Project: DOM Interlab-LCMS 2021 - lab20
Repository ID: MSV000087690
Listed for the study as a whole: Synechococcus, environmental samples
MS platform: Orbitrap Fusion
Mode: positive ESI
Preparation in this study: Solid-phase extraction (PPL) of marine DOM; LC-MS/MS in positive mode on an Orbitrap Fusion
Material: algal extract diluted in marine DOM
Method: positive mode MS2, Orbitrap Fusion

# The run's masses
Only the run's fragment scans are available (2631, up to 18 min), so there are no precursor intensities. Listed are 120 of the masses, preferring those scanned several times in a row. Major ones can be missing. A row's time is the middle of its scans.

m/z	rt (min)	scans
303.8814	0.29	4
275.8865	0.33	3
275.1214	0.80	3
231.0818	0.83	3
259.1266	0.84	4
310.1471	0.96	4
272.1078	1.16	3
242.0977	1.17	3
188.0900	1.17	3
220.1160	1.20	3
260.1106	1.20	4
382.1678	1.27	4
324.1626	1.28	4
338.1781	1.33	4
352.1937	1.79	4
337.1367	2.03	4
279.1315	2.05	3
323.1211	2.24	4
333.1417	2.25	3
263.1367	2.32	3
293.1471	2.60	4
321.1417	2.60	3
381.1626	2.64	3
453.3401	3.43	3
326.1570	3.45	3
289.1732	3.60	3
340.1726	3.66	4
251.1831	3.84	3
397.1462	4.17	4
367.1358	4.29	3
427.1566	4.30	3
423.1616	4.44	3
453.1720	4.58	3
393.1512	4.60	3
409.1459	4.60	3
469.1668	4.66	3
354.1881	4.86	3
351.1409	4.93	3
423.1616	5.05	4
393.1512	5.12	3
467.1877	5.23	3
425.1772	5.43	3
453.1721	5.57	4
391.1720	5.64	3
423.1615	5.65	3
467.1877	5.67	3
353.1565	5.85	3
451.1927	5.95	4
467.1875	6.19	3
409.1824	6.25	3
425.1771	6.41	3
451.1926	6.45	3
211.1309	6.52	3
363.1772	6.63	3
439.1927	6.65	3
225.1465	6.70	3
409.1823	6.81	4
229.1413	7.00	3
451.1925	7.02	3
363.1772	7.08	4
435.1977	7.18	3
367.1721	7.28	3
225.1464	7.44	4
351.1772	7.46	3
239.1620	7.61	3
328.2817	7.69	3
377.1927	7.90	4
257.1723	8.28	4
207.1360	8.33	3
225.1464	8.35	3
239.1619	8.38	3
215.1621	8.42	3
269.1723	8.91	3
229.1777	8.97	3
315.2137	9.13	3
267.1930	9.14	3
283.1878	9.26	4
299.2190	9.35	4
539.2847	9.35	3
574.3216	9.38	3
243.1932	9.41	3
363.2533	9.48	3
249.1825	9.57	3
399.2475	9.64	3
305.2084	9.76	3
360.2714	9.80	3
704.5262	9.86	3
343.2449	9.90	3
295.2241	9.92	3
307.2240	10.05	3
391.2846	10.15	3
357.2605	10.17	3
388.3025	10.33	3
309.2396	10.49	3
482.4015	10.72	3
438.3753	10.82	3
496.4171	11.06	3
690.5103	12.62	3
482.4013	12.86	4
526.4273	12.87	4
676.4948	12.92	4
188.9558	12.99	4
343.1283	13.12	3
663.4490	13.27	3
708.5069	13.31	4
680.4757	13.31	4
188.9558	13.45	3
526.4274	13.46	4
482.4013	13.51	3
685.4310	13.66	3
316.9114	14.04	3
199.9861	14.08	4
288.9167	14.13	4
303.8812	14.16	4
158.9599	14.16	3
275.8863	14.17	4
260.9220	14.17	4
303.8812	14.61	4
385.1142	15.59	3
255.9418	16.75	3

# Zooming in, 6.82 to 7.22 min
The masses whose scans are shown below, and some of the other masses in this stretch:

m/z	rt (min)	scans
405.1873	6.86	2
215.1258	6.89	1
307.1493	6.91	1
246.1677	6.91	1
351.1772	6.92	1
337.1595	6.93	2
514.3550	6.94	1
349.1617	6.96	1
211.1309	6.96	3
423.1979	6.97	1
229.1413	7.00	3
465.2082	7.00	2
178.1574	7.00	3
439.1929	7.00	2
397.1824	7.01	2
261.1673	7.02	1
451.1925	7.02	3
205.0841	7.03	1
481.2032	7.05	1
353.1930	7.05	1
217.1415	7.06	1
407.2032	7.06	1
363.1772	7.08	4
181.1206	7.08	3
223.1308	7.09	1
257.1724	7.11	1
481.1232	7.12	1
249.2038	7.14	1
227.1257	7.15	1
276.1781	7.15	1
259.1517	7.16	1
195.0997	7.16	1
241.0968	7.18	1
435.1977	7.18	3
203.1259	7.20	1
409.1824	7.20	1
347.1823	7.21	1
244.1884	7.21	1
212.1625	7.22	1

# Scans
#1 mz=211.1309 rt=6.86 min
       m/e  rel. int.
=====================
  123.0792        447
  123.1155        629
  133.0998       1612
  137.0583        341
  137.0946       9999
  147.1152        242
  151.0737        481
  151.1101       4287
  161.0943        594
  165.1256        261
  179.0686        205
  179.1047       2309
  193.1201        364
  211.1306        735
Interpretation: The ion is C12H19O3+. Confidence 1.00.

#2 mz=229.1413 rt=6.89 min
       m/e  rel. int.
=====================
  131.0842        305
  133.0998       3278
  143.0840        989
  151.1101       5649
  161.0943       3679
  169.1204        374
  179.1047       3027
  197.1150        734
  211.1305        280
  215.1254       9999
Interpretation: Likely formula C12H20O4 ([M+H]+, ion C12H21O4+). Confidence 0.96.

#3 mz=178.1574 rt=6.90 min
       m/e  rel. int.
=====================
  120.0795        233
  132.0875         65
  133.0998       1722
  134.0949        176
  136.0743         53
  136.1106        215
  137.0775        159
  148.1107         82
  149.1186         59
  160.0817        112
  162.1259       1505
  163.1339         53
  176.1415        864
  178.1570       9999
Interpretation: Likely formula C12H19N ([M+H]+, ion C12H20N+). Confidence 0.98. Likely class: Benzene and substituted derivatives.
Chance of each structure for C12H19N [M+H]+:
  2,6-Diisopropylaniline, CC(C)c1cccc(C(C)C)c1N, p=0.31
  other, p=0.69

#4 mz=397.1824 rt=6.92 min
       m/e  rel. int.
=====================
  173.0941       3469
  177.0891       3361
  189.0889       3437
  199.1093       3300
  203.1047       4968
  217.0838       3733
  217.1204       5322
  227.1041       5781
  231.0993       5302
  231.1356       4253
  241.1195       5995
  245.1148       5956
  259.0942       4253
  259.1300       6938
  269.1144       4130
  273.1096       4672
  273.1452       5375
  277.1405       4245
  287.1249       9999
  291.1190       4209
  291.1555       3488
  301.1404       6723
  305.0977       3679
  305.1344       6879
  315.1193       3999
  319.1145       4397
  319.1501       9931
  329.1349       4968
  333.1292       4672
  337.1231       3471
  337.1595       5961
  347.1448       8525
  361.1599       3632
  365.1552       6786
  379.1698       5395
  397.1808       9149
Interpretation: Likely formula C20H28O8 ([M+H]+, ion C20H29O8+). Confidence 0.97.

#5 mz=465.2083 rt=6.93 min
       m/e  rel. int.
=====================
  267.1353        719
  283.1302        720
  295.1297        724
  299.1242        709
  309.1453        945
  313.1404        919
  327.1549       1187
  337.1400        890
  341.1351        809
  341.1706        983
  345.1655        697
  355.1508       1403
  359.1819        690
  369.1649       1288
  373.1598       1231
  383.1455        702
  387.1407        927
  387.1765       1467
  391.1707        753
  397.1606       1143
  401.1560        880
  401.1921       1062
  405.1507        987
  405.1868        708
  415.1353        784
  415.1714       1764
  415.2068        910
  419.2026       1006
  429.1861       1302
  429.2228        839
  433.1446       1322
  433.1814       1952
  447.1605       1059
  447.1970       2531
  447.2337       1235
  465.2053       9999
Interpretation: Likely formula C24H32O9 ([M+H]+, ion C24H33O9+). Confidence 0.85.

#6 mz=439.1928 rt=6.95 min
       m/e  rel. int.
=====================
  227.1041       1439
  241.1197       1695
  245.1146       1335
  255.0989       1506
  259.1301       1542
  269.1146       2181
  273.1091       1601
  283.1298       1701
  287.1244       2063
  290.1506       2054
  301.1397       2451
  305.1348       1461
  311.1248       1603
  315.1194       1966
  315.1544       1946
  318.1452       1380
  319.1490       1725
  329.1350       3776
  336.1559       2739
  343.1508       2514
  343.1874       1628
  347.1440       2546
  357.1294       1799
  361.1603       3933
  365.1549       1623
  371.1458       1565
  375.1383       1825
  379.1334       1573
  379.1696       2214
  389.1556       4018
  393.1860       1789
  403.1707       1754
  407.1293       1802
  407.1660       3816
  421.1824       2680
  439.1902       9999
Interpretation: Likely formula C22H30O9 ([M+H]+, ion C22H31O9+). Confidence 0.83.

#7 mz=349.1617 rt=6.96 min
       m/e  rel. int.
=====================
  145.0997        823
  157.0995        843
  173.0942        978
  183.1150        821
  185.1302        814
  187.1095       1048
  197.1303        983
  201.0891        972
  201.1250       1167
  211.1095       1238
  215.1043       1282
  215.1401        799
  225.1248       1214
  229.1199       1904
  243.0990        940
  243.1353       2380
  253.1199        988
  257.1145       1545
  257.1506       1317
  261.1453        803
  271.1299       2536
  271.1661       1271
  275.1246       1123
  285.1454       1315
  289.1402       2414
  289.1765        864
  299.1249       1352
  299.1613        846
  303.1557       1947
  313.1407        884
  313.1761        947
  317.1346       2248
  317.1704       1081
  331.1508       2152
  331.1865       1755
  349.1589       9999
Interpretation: The ion is C19H25O6+. Confidence 1.00.

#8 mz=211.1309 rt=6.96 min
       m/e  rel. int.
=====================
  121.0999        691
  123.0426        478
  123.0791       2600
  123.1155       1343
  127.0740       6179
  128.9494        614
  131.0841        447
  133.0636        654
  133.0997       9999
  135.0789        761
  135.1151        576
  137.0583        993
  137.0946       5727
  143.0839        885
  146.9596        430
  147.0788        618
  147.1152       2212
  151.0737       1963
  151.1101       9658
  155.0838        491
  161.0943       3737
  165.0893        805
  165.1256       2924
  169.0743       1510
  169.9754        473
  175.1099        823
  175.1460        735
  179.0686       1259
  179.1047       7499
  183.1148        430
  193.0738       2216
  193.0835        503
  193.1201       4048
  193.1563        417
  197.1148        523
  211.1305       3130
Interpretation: Appears at about the same time as scan 2, and the two masses fit one molecule, C12H20O4, as [M+H]+ there and [M+H-H2O]+ here. That would make the ion C12H19O3+.

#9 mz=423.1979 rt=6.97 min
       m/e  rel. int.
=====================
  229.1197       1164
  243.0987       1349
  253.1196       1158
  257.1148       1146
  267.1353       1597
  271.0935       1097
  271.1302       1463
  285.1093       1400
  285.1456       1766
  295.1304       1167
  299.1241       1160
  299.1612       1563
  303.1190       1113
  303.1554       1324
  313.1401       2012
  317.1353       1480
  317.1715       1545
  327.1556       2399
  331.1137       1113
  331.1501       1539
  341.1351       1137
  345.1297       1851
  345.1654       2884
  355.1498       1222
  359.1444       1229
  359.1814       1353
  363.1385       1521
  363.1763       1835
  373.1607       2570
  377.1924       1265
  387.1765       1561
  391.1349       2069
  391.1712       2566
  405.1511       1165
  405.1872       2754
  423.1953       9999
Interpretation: Likely formula C22H30O8 ([M+H]+, ion C22H31O8+). Confidence 0.83.

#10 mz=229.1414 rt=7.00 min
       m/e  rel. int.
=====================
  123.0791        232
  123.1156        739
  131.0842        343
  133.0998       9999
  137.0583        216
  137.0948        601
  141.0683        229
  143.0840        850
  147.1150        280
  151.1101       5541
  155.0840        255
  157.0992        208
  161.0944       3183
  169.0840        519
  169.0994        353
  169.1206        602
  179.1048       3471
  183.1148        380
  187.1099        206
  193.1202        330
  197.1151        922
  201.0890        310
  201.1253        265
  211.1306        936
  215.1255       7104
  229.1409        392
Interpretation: Likely formula C12H20O4 ([M+H]+, ion C12H21O4+). Confidence 0.95.

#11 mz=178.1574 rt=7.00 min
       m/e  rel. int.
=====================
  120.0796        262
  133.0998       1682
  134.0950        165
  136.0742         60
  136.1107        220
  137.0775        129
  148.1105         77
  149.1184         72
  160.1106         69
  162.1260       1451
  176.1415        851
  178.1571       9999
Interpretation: Likely formula C12H19N ([M+H]+, ion C12H20N+). Confidence 0.98. Likely class: Benzene and substituted derivatives.
Chance of each structure for C12H19N [M+H]+:
  2,6-Diisopropylaniline, CC(C)c1cccc(C(C)C)c1N, p=0.31
  other, p=0.69

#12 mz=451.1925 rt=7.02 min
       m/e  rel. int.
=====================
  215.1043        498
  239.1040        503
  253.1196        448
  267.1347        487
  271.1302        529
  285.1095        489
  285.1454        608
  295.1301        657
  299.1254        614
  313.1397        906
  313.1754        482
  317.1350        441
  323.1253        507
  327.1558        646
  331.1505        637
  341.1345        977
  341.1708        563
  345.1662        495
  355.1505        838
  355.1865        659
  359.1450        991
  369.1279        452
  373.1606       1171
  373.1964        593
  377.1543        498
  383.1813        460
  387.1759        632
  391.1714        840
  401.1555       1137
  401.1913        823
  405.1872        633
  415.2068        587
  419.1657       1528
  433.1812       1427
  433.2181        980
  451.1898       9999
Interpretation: Likely formula C23H30O9 ([M+H]+, ion C23H31O9+). Confidence 0.84.

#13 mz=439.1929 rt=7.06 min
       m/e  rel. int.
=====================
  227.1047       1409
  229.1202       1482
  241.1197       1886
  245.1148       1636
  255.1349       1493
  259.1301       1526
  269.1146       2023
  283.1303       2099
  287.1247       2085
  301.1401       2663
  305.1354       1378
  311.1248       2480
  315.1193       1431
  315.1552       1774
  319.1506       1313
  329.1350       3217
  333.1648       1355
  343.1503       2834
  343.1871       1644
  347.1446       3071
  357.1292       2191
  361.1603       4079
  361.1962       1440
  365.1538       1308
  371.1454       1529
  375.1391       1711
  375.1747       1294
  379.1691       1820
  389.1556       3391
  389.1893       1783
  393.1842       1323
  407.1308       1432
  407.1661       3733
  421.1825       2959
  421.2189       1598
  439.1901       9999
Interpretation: Likely formula C22H30O9 ([M+H]+, ion C22H31O9+). Confidence 0.84.

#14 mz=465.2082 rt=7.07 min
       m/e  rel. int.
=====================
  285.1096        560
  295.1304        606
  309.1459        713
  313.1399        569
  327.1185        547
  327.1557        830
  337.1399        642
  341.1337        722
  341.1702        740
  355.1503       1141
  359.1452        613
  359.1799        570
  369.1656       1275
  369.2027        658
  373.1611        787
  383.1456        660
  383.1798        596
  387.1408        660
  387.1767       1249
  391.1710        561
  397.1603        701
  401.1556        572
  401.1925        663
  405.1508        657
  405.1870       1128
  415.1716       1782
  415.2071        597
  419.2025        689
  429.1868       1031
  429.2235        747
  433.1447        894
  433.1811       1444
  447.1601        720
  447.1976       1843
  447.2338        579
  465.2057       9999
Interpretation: Likely formula C24H32O9 ([M+H]+, ion C24H33O9+). Confidence 0.84.

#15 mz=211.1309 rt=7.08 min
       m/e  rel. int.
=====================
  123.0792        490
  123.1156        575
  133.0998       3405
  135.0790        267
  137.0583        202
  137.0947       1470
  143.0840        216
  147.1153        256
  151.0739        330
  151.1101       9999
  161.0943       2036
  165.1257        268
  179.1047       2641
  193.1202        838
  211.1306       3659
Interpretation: Appears at about the same time as scan 2, and the two masses fit one molecule, C12H20O4, as [M+H]+ there and [M+H-H2O]+ here. That would make the ion C12H19O3+.

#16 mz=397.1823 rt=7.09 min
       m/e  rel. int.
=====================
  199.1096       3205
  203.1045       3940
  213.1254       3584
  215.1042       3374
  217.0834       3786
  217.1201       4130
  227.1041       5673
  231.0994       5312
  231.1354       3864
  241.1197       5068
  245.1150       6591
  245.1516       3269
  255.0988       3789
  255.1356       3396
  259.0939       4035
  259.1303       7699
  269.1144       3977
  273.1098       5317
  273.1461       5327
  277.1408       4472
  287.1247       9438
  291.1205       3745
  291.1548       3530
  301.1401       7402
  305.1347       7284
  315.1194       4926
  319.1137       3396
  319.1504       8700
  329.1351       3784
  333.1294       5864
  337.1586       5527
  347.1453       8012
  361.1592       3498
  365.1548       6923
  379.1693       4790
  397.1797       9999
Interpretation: Likely formula C20H28O8 ([M+H]+, ion C20H29O8+). Confidence 0.96.

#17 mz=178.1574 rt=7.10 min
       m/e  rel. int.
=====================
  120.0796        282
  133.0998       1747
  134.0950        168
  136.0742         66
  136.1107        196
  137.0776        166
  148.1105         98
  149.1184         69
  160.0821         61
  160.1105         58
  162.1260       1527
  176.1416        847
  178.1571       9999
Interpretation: Likely formula C12H19N ([M+H]+, ion C12H20N+). Confidence 0.98. Likely class: Benzene and substituted derivatives.
Chance of each structure for C12H19N [M+H]+:
  2,6-Diisopropylaniline, CC(C)c1cccc(C(C)C)c1N, p=0.31
  other, p=0.69

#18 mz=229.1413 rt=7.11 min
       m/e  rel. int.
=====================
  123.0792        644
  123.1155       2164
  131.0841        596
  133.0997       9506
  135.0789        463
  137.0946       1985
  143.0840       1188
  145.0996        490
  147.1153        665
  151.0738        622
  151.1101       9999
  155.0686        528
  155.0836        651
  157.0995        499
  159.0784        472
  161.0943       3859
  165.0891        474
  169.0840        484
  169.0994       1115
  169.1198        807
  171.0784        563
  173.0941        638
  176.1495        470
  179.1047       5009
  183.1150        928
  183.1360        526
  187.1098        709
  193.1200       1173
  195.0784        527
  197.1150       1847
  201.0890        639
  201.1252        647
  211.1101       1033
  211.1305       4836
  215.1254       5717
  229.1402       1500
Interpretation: Likely formula C12H20O4 ([M+H]+, ion C12H21O4+). Confidence 0.92.

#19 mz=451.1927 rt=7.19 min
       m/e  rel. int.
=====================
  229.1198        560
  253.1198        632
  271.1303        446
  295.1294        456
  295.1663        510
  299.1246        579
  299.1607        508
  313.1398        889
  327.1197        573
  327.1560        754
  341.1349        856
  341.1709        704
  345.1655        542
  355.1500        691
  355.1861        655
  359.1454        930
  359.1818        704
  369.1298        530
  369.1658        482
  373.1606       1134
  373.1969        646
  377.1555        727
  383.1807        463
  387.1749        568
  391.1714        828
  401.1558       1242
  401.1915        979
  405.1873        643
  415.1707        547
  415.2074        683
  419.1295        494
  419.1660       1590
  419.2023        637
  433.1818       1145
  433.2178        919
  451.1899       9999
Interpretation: Likely formula C23H30O9 ([M+H]+, ion C23H31O9+). Confidence 0.83.

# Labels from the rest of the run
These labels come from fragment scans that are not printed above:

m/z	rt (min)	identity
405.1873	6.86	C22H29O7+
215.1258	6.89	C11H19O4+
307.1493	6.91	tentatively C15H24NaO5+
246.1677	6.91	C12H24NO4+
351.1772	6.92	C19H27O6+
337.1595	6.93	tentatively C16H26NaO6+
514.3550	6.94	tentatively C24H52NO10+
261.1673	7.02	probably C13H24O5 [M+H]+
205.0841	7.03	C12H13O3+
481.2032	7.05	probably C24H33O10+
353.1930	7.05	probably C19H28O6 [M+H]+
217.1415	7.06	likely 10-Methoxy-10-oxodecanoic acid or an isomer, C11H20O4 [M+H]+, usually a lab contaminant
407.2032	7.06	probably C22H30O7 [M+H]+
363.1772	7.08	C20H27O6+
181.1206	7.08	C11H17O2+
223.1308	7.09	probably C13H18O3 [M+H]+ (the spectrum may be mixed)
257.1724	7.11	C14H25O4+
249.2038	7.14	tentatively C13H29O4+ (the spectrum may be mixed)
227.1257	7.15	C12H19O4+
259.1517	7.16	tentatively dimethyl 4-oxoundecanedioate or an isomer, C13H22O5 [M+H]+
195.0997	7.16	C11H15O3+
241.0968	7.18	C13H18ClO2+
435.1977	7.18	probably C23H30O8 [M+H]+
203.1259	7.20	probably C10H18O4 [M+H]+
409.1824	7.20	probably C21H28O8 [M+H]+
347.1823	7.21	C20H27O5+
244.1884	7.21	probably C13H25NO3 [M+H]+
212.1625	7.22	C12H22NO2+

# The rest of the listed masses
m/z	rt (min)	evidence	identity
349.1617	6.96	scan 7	C19H25O6+
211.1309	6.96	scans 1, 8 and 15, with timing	probably [M+H-H2O]+ of the molecule that gives 229.1413 (C12H20O4)
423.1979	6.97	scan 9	probably C22H30O8 [M+H]+
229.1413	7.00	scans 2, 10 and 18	probably C12H20O4 [M+H]+
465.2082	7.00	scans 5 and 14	probably C24H32O9 [M+H]+
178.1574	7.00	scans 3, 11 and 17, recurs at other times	probably C12H19N [M+H]+ (perhaps background, or a peak's tail)
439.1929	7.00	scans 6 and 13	probably C22H30O9 [M+H]+
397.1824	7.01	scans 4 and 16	probably C20H28O8 [M+H]+
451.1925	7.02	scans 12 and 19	probably C23H30O9 [M+H]+
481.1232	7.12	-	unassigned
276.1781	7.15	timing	probably [M+NH4]+ of the molecule that gives 259.1517 (tentatively dimethyl 4-oxoundecanedioate or an isomer)

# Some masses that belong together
- At 7.00 min, 2 masses probably come from one molecule, C12H20O4: 229.1413 [M+H]+ and 211.1309 [M+H-H2O]+.
- At 7.16 min, 2 masses probably come from one molecule, tentatively dimethyl 4-oxoundecanedioate or an isomer (C13H22O5): 259.1517 [M+H]+ and 276.1781 [M+NH4]+.